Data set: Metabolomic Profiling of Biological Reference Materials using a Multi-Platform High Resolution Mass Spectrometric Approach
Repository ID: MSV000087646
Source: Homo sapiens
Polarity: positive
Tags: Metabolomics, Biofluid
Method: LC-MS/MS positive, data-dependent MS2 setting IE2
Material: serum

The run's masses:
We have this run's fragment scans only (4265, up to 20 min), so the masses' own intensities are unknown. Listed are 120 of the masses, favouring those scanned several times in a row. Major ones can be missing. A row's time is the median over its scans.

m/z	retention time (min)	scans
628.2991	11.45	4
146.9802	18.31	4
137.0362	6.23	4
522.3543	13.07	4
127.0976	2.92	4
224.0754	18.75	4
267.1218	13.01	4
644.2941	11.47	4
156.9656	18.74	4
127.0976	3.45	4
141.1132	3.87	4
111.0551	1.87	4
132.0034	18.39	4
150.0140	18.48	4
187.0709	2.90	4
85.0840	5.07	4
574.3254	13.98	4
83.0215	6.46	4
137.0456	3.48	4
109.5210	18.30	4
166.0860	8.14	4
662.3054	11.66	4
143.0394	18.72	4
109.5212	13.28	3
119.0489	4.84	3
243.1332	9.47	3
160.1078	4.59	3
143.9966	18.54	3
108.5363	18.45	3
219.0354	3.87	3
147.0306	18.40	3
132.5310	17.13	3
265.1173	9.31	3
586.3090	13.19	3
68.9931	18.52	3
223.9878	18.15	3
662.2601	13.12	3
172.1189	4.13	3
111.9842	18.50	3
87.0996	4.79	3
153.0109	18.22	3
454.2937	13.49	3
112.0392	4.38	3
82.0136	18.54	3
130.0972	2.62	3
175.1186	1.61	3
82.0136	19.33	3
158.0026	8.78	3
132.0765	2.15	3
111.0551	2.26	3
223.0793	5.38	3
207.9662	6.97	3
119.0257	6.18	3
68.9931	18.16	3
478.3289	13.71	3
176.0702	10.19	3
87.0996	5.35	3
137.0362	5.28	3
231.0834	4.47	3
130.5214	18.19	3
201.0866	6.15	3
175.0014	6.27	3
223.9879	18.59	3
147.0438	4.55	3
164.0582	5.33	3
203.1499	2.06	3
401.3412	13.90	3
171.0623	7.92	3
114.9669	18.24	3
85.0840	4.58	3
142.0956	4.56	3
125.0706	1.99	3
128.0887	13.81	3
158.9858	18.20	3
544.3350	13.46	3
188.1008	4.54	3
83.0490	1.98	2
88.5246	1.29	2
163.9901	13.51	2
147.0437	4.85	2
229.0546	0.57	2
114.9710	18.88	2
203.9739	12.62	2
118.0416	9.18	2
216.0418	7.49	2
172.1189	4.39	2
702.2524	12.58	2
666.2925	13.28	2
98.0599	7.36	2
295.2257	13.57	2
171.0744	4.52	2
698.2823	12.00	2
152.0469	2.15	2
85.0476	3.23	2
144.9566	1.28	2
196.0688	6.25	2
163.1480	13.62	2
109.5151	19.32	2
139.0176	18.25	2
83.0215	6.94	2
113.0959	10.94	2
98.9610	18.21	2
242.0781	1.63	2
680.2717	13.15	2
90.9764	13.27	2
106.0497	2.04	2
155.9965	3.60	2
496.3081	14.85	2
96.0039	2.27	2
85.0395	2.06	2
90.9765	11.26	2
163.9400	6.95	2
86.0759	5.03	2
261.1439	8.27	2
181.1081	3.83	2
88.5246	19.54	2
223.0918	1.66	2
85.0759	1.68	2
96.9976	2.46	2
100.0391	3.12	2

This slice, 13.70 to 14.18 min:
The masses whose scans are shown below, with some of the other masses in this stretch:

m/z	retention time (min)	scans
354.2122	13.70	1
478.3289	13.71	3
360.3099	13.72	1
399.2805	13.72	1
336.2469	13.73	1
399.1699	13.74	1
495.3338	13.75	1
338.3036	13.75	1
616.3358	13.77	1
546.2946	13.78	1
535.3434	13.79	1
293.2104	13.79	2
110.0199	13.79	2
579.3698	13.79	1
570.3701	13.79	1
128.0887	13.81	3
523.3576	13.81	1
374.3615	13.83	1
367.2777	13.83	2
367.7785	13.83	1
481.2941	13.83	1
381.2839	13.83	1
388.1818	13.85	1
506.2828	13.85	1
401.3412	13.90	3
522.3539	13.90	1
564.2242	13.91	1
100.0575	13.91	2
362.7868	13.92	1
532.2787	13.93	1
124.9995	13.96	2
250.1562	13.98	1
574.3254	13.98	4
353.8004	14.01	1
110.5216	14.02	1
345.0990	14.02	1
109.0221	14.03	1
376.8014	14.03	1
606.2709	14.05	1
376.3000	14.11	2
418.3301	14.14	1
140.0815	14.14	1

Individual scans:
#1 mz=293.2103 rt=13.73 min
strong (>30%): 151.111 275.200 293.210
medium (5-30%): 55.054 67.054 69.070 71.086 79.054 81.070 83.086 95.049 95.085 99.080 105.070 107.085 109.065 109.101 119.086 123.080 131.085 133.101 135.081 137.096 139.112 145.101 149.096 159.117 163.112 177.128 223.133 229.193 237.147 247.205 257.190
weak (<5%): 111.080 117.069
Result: The ion is C18H29O3+. Estimated probability 1.00.
Fragment ions: 293.210 C18H29O3+ precursor | 275.200 C18H27O2+ (loss of H2O) | 257.190 C18H25O+ (loss of 2 H2O) | 247.205 C17H27O+ (loss of CH2O2) | 237.147 C14H21O3+ (loss of C4H8) | 223.133 C13H19O3+ (loss of C5H10) | 177.128 C12H17O+ | 163.112 C11H15O+ | 159.117 C12H15+ | 151.111 C10H15O+ | 149.096 C10H13O+ | 145.101 C11H13+ | 139.112 C9H15O+ | 137.096 C9H13O+ | 135.081 C9H11O+ | 133.101 C10H13+ | 131.085 C10H11+ | 123.080 C8H11O+ | 119.086 C9H11+ | 117.069 C9H9+ | 111.080 C7H11O+ | 109.101 C8H13+ | 109.065 C7H9O+ | 107.085 C8H11+ | 105.070 C8H9+ | 99.080 C6H11O+ | 95.085 C7H11+ | 95.049 C6H7O+ | 83.086 C6H11+ | 81.070 C6H9+ | 79.054 C6H7+ | 71.086 C5H11+ | 69.070 C5H9+ | 67.054 C5H7+ | 55.054 C4H7+

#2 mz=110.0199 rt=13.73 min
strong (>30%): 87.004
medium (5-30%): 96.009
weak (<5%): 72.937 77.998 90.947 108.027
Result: Likely inorganic or metal-containing ion. Estimated probability 0.92.

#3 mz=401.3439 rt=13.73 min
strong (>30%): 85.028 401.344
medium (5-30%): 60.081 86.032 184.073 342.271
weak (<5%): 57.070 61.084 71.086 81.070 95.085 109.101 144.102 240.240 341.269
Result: Neutral losses: C3H9N to 342.271. Small ions: 85.028 C4H5O2+, 60.081 C3H10N+.

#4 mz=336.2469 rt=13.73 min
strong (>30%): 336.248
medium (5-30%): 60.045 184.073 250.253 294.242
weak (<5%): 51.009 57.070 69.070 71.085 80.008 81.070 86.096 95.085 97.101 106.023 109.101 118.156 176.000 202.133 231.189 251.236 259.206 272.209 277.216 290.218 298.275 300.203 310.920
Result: Small ions: 109.101 C8H13+, 97.101 C7H13+, 95.085 C7H11+, 86.096 C5H12N+, 81.070 C6H9+, 71.085 C5H11+, 69.070 C5H9+, 60.045 C2H6NO+, 57.070 C4H9+.

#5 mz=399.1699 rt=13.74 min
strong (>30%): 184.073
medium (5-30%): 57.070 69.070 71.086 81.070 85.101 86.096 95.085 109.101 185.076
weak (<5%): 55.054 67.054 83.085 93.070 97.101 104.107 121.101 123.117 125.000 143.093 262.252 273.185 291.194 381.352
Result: Small ions: 109.101 C8H13+, 95.085 C7H11+, 86.096 C5H12N+, 85.101 C6H13+, 81.070 C6H9+, 71.086 C5H11+, 69.070 C5H9+, 57.070 C4H9+. Candidate ion formulas, none certain: C22H24FN2O4+, score 0.09.

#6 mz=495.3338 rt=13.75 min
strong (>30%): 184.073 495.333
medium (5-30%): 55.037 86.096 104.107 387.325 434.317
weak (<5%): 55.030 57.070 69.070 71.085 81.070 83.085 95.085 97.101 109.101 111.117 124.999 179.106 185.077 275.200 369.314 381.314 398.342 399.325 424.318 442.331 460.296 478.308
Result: Small ions: 104.107 C5H14NO+, 86.096 C5H12N+.

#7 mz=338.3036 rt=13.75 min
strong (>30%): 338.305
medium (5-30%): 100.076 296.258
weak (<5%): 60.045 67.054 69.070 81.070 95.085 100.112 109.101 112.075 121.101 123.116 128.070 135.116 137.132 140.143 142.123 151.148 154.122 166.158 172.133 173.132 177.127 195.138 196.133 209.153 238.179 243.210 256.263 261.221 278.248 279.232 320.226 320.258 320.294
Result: Ion formula probably C21H40NO2+. Estimated probability 0.78.
Fragment ions: 338.305 C21H40NO2+ precursor | 320.294 C21H38NO+ (loss of H2O) | 296.258 C18H34NO2+ (loss of C3H6) | 279.232 C18H31O2+ (loss of C3H9N) | 278.248 C18H32NO+ (loss of C3H8O) | 261.221 C18H29O+ | 256.263 C16H34NO+ (loss of C5H6O) | 243.210 C18H27+ | 238.179 C14H24NO2+ | 209.153 C13H21O2+ | 196.133 C11H18NO2+ | 195.138 C12H19O2+ | 177.127 C12H17O+ | 173.132 C13H17+ | 172.133 C9H18NO2+ | 166.158 C11H20N+ | 154.122 C9H16NO+ | 151.148 C11H19+ | 142.123 C8H16NO+ | 140.143 C9H18N+ | 137.132 C10H17+ | 135.116 C10H15+ | 128.070 C6H10NO2+ | 123.116 C9H15+ | 121.101 C9H13+ | 112.075 C6H10NO+ | 109.101 C8H13+ | 100.112 C6H14N+ | 100.076 C5H10NO+ | 95.085 C7H11+ | 81.070 C6H9+ | 69.070 C5H9+ | 67.054 C5H7+ | 60.045 C2H6NO+

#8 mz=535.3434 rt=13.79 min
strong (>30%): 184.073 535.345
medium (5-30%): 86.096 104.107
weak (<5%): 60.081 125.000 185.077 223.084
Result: Small ions: 104.107 C5H14NO+, 86.096 C5H12N+.

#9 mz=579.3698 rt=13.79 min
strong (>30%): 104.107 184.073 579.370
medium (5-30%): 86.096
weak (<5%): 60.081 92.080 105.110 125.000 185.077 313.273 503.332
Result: Small ions: 104.107 C5H14NO+, 86.096 C5H12N+.

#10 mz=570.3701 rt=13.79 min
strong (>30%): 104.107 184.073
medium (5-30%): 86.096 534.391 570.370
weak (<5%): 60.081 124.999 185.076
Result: Small ions: 104.107 C5H14NO+, 86.096 C5H12N+.

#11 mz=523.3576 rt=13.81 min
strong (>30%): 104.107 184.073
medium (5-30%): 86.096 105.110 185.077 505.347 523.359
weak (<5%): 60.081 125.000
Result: The ion is C26H53NO7P+. Estimated probability 0.98. Class: Glycerophospholipids. What was isolated is the M+1 isotope of that ion.

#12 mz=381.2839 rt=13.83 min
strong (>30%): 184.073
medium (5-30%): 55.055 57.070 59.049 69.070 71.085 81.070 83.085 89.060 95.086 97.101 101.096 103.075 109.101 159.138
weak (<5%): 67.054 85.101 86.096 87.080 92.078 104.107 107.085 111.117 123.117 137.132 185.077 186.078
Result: Small ions: 159.138 C9H19O2+, 109.101 C8H13+, 103.075 C5H11O2+, 101.096 C6H13O+, 97.101 C7H13+, 95.086 C7H11+, 89.060 C4H9O2+, 83.085 C6H11+, 81.070 C6H9+, 71.085 C5H11+, 69.070 C5H9+, 59.049 C3H7O+, 57.070 C4H9+, 55.055 C4H7+.

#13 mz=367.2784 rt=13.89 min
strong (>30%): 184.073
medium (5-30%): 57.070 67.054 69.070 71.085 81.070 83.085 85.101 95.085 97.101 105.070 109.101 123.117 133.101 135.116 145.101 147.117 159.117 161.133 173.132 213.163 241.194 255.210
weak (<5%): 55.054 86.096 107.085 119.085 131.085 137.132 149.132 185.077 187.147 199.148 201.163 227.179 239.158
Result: Small ions: 161.133 C12H17+, 159.117 C12H15+, 147.117 C11H15+, 145.101 C11H13+, 135.116 C10H15+, 133.101 C10H13+, 123.117 C9H15+, 109.101 C8H13+, 105.070 C8H9+, 97.101 C7H13+, 95.085 C7H11+, 85.101 C6H13+, 83.085 C6H11+, 81.070 C6H9+, 71.085 C5H11+, 69.070 C5H9+, 67.054 C5H7+, 57.070 C4H9+.

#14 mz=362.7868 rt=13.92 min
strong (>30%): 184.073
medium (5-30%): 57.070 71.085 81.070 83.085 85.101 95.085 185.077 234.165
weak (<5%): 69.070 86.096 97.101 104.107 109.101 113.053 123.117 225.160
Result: Small ions: 95.085 C7H11+, 85.101 C6H13+, 83.085 C6H11+, 81.070 C6H9+, 71.085 C5H11+, 57.070 C4H9+.

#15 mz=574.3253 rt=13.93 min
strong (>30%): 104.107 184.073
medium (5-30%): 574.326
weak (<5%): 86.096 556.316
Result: The ion is C26H54ClNO8P+. Estimated probability 0.90. Class: Glycerophospholipids.
Candidates for C26H54ClNO8P [M]+, with the chance of each: CCCCCCCCC(O)C(Cl)CCCCCCCC(=O)OC(CO)CO[P+]([O-])(O)OCC[N+](C)(C)C: 14% | not listed: 86%
Fragment ions: 574.326 C26H54ClNO8P+ precursor | 104.107 C5H14NO+ | 86.096 C5H12N+

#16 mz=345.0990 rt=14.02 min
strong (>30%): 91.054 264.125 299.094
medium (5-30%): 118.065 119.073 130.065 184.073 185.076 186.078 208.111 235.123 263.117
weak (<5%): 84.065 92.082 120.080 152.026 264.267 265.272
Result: Ion formula probably C18H18ClN2O3+. Estimated probability 0.58.
Fragment ions: 299.094 C17H16ClN2O+ (loss of CH2O2) | 264.125 C17H16N2O+• | 263.117 C17H15N2O+ (loss of CH3ClO2) | 235.123 C16H15N2+ | 208.111 C15H14N+ | 152.026 C8H7ClN+ | 130.065 C9H8N+ | 120.080 C8H10N+ | 118.065 C8H8N+ | 91.054 C7H7+

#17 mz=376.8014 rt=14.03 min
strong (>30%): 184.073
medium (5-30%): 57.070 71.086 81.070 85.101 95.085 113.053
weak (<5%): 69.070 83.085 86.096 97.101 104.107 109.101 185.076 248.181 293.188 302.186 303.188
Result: Small ions: 95.085 C7H11+, 85.101 C6H13+, 81.070 C6H9+, 71.086 C5H11+, 57.070 C4H9+.

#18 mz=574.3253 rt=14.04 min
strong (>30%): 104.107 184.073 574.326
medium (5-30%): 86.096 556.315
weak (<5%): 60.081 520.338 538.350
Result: The ion is C26H54ClNO8P+. Estimated probability 0.90. Class: Glycerophospholipids.
Candidates for C26H54ClNO8P [M]+, with the chance of each: CCCCCCCCC(O)C(Cl)CCCCCCCC(=O)OC(CO)CO[P+]([O-])(O)OCC[N+](C)(C)C: 14% | not listed: 86%
Fragment ions: 574.326 C26H54ClNO8P+ precursor | 556.315 C26H52ClNO7P+ (loss of H2O) | 520.338 C26H51NO7P+ | 104.107 C5H14NO+ | 86.096 C5H12N+

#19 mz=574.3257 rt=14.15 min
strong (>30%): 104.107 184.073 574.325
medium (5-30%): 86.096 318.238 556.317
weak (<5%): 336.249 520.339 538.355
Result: The ion is C26H54ClNO8P+. Estimated probability 0.90. Class: Glycerophospholipids.
Candidates for C26H54ClNO8P [M]+, with the chance of each: CCCCCCCCC(O)C(Cl)CCCCCCCC(=O)OC(CO)CO[P+]([O-])(O)OCC[N+](C)(C)C: 14% | not listed: 86%
Fragment ions: 574.325 C26H54ClNO8P+ precursor | 556.317 C26H52ClNO7P+ (loss of H2O) | 104.107 C5H14NO+ | 86.096 C5H12N+

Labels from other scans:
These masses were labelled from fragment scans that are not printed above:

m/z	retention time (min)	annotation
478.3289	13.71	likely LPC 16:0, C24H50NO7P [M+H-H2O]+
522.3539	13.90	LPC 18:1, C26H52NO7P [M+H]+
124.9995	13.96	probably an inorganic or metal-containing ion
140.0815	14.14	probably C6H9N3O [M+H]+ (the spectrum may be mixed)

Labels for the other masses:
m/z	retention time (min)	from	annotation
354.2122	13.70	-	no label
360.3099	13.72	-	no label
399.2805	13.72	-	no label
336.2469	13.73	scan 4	no label
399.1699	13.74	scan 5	no label
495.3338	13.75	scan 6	no label
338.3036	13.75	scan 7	tentatively C21H40NO2+
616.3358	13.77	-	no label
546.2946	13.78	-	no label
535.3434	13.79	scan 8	no label
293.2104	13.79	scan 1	C18H29O3+
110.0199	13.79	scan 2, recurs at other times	probably an inorganic or metal-containing ion (perhaps background, or a peak's tail)
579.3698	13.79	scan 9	no label
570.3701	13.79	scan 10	no label
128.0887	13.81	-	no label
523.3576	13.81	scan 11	perhaps an isotope peak of C26H53NO7P+
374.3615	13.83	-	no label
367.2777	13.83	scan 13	no label
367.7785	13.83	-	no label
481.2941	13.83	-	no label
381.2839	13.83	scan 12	no label
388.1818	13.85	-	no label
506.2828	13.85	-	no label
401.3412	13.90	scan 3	no label
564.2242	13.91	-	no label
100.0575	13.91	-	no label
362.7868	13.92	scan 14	no label
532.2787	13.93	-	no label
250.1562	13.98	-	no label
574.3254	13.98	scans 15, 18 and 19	C26H54ClNO8P+
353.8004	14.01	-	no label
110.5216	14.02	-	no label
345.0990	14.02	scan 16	tentatively C18H18ClN2O3+
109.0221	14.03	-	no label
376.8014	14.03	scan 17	no label
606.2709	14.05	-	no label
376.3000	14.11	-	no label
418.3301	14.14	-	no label